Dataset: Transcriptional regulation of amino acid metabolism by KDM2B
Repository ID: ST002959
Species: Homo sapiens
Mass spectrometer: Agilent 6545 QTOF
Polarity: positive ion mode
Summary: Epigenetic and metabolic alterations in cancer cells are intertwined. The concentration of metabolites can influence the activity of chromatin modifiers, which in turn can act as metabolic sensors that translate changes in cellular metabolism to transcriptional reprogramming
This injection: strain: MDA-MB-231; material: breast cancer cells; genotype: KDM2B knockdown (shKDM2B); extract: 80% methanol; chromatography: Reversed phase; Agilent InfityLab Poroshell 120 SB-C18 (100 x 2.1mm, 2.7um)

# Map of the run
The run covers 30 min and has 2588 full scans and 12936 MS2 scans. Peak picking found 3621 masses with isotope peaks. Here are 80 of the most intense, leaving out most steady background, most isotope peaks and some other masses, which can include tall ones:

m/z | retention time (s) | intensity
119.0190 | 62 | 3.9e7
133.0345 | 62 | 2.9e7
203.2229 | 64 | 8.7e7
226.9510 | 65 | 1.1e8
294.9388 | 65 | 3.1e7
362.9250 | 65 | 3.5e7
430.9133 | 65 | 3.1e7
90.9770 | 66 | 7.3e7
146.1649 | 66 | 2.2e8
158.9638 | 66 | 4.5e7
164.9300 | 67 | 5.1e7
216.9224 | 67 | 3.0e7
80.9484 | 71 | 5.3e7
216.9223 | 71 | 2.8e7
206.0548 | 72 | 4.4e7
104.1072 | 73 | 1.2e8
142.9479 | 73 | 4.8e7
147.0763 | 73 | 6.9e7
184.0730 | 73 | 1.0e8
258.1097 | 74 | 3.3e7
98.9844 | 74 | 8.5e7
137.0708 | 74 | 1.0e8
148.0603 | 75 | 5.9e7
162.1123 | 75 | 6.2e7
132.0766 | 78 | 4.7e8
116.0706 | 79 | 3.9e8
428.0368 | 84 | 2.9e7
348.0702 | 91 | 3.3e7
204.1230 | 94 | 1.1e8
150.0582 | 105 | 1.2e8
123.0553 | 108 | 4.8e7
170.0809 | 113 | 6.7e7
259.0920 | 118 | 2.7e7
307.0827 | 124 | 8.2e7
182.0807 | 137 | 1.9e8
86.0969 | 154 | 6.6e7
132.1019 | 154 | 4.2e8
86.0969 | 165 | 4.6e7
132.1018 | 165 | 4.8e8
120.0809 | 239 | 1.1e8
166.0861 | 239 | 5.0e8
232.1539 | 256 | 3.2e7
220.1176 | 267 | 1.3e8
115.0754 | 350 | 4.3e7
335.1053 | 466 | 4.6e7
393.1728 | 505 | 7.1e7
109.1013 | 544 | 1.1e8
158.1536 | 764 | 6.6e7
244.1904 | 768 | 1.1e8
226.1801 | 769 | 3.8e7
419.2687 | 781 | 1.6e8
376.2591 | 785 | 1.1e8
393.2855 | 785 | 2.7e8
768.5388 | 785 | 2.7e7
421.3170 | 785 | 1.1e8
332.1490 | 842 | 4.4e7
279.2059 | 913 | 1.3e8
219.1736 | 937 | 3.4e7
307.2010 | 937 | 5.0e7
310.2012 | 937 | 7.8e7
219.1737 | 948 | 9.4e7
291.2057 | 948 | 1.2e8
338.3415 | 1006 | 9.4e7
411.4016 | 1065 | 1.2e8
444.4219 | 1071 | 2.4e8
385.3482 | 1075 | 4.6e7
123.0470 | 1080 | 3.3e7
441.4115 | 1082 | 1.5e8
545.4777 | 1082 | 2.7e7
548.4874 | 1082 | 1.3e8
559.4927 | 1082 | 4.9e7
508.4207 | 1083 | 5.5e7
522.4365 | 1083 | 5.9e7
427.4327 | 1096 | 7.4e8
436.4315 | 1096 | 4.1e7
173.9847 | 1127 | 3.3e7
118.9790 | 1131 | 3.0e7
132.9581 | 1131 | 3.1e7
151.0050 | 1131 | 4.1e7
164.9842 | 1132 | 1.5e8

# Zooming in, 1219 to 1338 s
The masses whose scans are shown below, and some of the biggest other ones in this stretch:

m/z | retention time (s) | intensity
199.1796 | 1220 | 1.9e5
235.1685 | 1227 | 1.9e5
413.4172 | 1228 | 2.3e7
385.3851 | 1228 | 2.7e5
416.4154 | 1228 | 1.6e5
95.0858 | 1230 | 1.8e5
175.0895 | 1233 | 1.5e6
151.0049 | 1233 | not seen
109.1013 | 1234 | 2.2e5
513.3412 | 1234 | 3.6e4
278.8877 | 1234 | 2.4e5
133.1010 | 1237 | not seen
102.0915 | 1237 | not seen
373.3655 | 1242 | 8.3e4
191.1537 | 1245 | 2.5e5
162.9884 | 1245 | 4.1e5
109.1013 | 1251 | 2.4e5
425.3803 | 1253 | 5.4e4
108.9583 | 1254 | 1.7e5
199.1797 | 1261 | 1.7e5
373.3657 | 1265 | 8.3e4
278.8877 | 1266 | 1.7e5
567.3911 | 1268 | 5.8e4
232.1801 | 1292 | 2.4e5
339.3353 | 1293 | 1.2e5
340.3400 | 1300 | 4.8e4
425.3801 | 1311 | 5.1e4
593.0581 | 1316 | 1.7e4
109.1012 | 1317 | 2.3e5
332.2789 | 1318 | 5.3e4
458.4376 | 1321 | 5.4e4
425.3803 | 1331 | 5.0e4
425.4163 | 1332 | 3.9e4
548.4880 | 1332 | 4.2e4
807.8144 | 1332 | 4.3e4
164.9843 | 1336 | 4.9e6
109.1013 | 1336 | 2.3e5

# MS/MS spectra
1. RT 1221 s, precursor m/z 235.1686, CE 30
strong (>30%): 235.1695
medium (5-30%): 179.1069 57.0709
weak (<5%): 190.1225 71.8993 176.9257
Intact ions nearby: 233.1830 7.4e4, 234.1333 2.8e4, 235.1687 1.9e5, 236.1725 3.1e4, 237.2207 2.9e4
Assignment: Ion C15H23O2+, likely [M+H]+ of C15H22O2; structure open.
Chance of each structure for C15H22O2 [M+H]+: 3,5-Ditert-butyl-4-hydroxybenzaldehyde, CC(C)(C)c1cc(C=O)cc(C(C)(C)C)c1O 36%; 3,5-Di-tert-butylsalicylaldehyde, CC(C)(C)c1cc(C=O)c(O)c(C(C)(C)C)c1 6%; not listed 58%
Peak formulas, by exact mass: 235.1695: C15H23O2+ precursor; 179.1069: C11H15O2+; 57.0709: C4H9+

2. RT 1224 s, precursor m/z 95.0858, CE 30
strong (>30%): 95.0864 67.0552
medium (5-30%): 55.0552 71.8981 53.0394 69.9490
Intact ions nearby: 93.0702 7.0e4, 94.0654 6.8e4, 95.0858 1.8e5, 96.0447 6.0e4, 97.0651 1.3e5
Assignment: Ion formula C7H11+; adduct and structure open. This scan alone may not settle the call.
Chance of each structure for C7H12O [M+H-H2O]+: 2E,4Z-Heptadien-1-ol, CCC=CC=CCO 11%; not listed 89%
Peak formulas, by exact mass: 95.0864: C7H11+ precursor; 67.0552: C5H7+; 55.0552: C4H7+; 53.0394: C4H5+

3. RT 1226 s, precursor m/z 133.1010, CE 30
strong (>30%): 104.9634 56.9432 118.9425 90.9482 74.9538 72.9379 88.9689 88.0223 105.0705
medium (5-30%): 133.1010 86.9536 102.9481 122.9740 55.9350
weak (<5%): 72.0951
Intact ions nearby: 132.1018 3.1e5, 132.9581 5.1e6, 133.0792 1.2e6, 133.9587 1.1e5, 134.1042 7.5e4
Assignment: Reads as inorganic or metal-containing ion.

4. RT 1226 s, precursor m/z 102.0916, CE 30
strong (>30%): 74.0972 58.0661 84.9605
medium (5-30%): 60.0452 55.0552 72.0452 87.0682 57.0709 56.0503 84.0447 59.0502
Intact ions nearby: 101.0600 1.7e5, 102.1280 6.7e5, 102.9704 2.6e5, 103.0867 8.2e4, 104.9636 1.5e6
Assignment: Tentative composition C5H12NO+.
Peak formulas, by exact mass: 74.0972: C4H12N+; 72.0452: C3H6NO+; 60.0452: C2H6NO+; 59.0502: C3H7O+; 58.0661: C3H8N+; 57.0709: C4H9+; 56.0503: C3H6N+; 55.0552: C4H7+

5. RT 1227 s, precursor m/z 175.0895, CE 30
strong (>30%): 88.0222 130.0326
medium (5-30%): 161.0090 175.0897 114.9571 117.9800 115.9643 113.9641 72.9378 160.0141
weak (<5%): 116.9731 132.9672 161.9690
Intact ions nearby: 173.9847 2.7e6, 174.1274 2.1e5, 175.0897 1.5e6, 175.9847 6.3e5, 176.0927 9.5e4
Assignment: Ion C7H15N2OS+, likely [M+H]+ of C7H14N2OS; structure open.
Chance of each structure for C7H14N2OS [M+H]+: N,N-dimethylmorpholine-4-carbothioamide, CN(C)C(=S)N1CCOCC1 36%; not listed 64%
Peak formulas, by exact mass: 175.0897: C7H15N2OS+ precursor; 130.0326: C5H8NOS+; 88.0222: C3H6NS+

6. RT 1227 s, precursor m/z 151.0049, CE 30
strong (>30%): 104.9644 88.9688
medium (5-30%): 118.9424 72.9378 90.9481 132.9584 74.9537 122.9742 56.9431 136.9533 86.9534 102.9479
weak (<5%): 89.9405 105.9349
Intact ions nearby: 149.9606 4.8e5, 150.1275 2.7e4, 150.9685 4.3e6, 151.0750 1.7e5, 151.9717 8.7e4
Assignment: Reads as inorganic or metal-containing ion.

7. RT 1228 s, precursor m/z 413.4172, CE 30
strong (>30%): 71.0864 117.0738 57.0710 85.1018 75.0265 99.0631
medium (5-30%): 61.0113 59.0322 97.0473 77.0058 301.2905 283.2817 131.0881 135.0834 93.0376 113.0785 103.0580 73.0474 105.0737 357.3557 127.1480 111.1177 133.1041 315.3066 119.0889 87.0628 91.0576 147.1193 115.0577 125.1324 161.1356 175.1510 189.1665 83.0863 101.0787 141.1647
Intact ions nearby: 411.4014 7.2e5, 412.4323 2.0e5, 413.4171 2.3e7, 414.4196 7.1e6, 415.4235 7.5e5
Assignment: Fragments with one fitting formula: 141.1647 C10H21+, 127.1480 C9H19+, 125.1324 C9H17+, 111.1177 C8H15+, 85.1018 C6H13+, 83.0863 C6H11+, 71.0864 C5H11+. Formula: undetermined. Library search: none.

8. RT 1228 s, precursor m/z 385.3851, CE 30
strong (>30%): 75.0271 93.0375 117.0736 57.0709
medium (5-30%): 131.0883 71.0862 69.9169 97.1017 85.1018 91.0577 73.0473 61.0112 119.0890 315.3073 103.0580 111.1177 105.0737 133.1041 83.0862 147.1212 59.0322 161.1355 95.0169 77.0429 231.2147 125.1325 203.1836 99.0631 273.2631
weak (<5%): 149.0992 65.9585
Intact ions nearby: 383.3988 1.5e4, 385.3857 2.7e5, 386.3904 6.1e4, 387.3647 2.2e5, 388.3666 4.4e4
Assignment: Fragments with one fitting formula: 125.1325 C9H17+, 111.1177 C8H15+, 97.1017 C7H13+, 85.1018 C6H13+, 83.0862 C6H11+, 71.0862 C5H11+. Formula: undetermined. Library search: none.

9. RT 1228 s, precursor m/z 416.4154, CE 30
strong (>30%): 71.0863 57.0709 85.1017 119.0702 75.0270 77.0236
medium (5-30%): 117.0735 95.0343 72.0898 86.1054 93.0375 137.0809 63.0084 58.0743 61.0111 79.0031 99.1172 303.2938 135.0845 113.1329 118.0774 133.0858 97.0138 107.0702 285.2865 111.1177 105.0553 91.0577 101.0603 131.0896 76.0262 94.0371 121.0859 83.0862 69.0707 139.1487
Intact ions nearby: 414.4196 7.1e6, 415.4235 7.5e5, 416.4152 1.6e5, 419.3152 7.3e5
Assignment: Fragments with one fitting formula: 139.1487 C10H19+, 121.0859 C5H13O3+, 119.0702 C5H11O3+, 113.1329 C8H17+, 111.1177 C8H15+, 107.0702 C4H11O3+, 105.0553 C4H9O3+, 101.0603 C5H9O2+, 99.1172 C7H15+, 85.1017 C6H13+, 83.0862 C6H11+, 77.0236 C2H5O3+, 71.0863 C5H11+, 69.0707 C5H9+. Formula: undetermined. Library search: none.

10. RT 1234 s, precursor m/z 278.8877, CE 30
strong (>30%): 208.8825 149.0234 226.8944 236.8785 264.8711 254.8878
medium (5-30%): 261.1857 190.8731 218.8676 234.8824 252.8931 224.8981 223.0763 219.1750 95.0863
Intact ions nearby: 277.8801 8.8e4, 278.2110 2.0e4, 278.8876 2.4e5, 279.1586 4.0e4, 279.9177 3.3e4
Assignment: Reads as inorganic or metal-containing ion.

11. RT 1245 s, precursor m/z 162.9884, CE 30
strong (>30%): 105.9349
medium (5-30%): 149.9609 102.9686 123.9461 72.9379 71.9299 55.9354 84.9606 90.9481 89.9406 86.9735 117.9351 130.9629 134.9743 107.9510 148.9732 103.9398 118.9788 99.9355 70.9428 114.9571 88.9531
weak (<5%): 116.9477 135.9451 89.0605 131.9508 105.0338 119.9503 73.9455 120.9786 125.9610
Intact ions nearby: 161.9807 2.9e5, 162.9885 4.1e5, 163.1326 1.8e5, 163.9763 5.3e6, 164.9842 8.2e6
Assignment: Reads as inorganic or metal-containing ion.

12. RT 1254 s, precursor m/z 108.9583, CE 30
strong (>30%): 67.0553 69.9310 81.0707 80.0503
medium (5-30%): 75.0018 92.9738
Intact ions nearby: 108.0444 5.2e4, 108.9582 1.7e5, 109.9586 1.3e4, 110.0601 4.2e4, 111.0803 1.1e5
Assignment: Formula: undetermined. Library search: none.

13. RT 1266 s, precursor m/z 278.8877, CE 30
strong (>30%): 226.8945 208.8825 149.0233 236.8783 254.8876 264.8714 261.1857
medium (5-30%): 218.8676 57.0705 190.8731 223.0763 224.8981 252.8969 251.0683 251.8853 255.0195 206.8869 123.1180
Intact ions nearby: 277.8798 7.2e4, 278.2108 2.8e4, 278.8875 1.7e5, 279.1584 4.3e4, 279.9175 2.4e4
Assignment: Reads as inorganic or metal-containing ion.

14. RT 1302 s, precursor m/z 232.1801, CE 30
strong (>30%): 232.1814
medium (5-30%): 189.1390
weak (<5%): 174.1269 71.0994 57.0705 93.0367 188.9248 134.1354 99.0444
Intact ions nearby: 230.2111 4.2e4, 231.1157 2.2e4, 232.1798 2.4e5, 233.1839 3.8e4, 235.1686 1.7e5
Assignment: Tentative composition C14H22N3+. This scan alone may not settle the call.
Peak formulas, by exact mass: 232.1814: C14H22N3+ precursor; 189.1390: C12H17N2+; 57.0705: C4H9+

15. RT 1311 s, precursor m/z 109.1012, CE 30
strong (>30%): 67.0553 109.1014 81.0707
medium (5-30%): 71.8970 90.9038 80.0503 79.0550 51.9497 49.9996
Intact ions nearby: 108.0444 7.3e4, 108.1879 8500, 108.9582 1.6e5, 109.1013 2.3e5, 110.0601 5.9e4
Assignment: Ion C8H13+, likely [M+H-H2O]+ of C8H14O; structure open. This scan alone may not settle the call.
Peak formulas, by exact mass: 109.1014: C8H13+ precursor; 81.0707: C6H9+; 79.0550: C6H7+; 67.0553: C5H7+

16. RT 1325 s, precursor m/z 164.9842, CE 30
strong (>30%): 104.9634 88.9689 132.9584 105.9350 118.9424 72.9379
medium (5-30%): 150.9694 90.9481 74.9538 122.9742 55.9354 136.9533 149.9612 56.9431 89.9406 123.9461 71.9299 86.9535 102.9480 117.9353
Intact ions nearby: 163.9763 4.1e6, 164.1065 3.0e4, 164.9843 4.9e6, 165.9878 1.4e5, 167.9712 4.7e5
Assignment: Reads as inorganic or metal-containing ion.

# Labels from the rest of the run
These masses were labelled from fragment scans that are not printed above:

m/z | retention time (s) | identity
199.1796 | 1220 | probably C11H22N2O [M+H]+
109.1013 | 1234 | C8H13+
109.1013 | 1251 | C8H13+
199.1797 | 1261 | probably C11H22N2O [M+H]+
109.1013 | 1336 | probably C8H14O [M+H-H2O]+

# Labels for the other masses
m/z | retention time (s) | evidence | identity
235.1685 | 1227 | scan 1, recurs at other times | probably C15H22O2 [M+H]+ (perhaps background, or a peak's tail)
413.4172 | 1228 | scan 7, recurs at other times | unknown (perhaps background, or a peak's tail)
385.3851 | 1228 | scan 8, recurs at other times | unknown (perhaps background, or a peak's tail)
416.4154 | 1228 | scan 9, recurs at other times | unknown (perhaps background, or a peak's tail)
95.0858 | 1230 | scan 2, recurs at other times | probably C7H11+ (perhaps background, or a peak's tail)
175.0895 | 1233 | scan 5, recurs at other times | probably C7H14N2OS [M+H]+ (perhaps background, or a peak's tail)
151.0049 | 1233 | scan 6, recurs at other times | probably an inorganic or metal-containing ion (not in the survey scan, so doubtful) (perhaps background, or a peak's tail)
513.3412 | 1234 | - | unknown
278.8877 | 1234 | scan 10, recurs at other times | probably an inorganic or metal-containing ion (perhaps background, or a peak's tail)
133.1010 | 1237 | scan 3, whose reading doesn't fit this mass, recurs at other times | unknown (perhaps background, or a peak's tail)
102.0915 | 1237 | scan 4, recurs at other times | tentatively C5H12NO+ (not in the survey scan, so doubtful) (perhaps background, or a peak's tail)
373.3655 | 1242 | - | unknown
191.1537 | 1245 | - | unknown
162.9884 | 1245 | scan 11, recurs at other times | probably an inorganic or metal-containing ion (perhaps background, or a peak's tail)
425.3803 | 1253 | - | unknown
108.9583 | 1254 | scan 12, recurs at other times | unknown (perhaps background, or a peak's tail)
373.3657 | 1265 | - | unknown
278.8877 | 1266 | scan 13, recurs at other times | probably an inorganic or metal-containing ion (perhaps background, or a peak's tail)
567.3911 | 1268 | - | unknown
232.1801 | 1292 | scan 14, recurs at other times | tentatively C14H22N3+ (perhaps background, or a peak's tail)
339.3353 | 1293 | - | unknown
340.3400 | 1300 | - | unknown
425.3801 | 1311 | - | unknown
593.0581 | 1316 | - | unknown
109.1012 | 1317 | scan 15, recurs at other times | probably C8H14O [M+H-H2O]+ (perhaps background, or a peak's tail)
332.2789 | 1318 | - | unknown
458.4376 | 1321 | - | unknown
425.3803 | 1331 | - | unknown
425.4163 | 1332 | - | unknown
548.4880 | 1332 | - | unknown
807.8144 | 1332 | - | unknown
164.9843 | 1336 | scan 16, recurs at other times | probably an inorganic or metal-containing ion (perhaps background, or a peak's tail)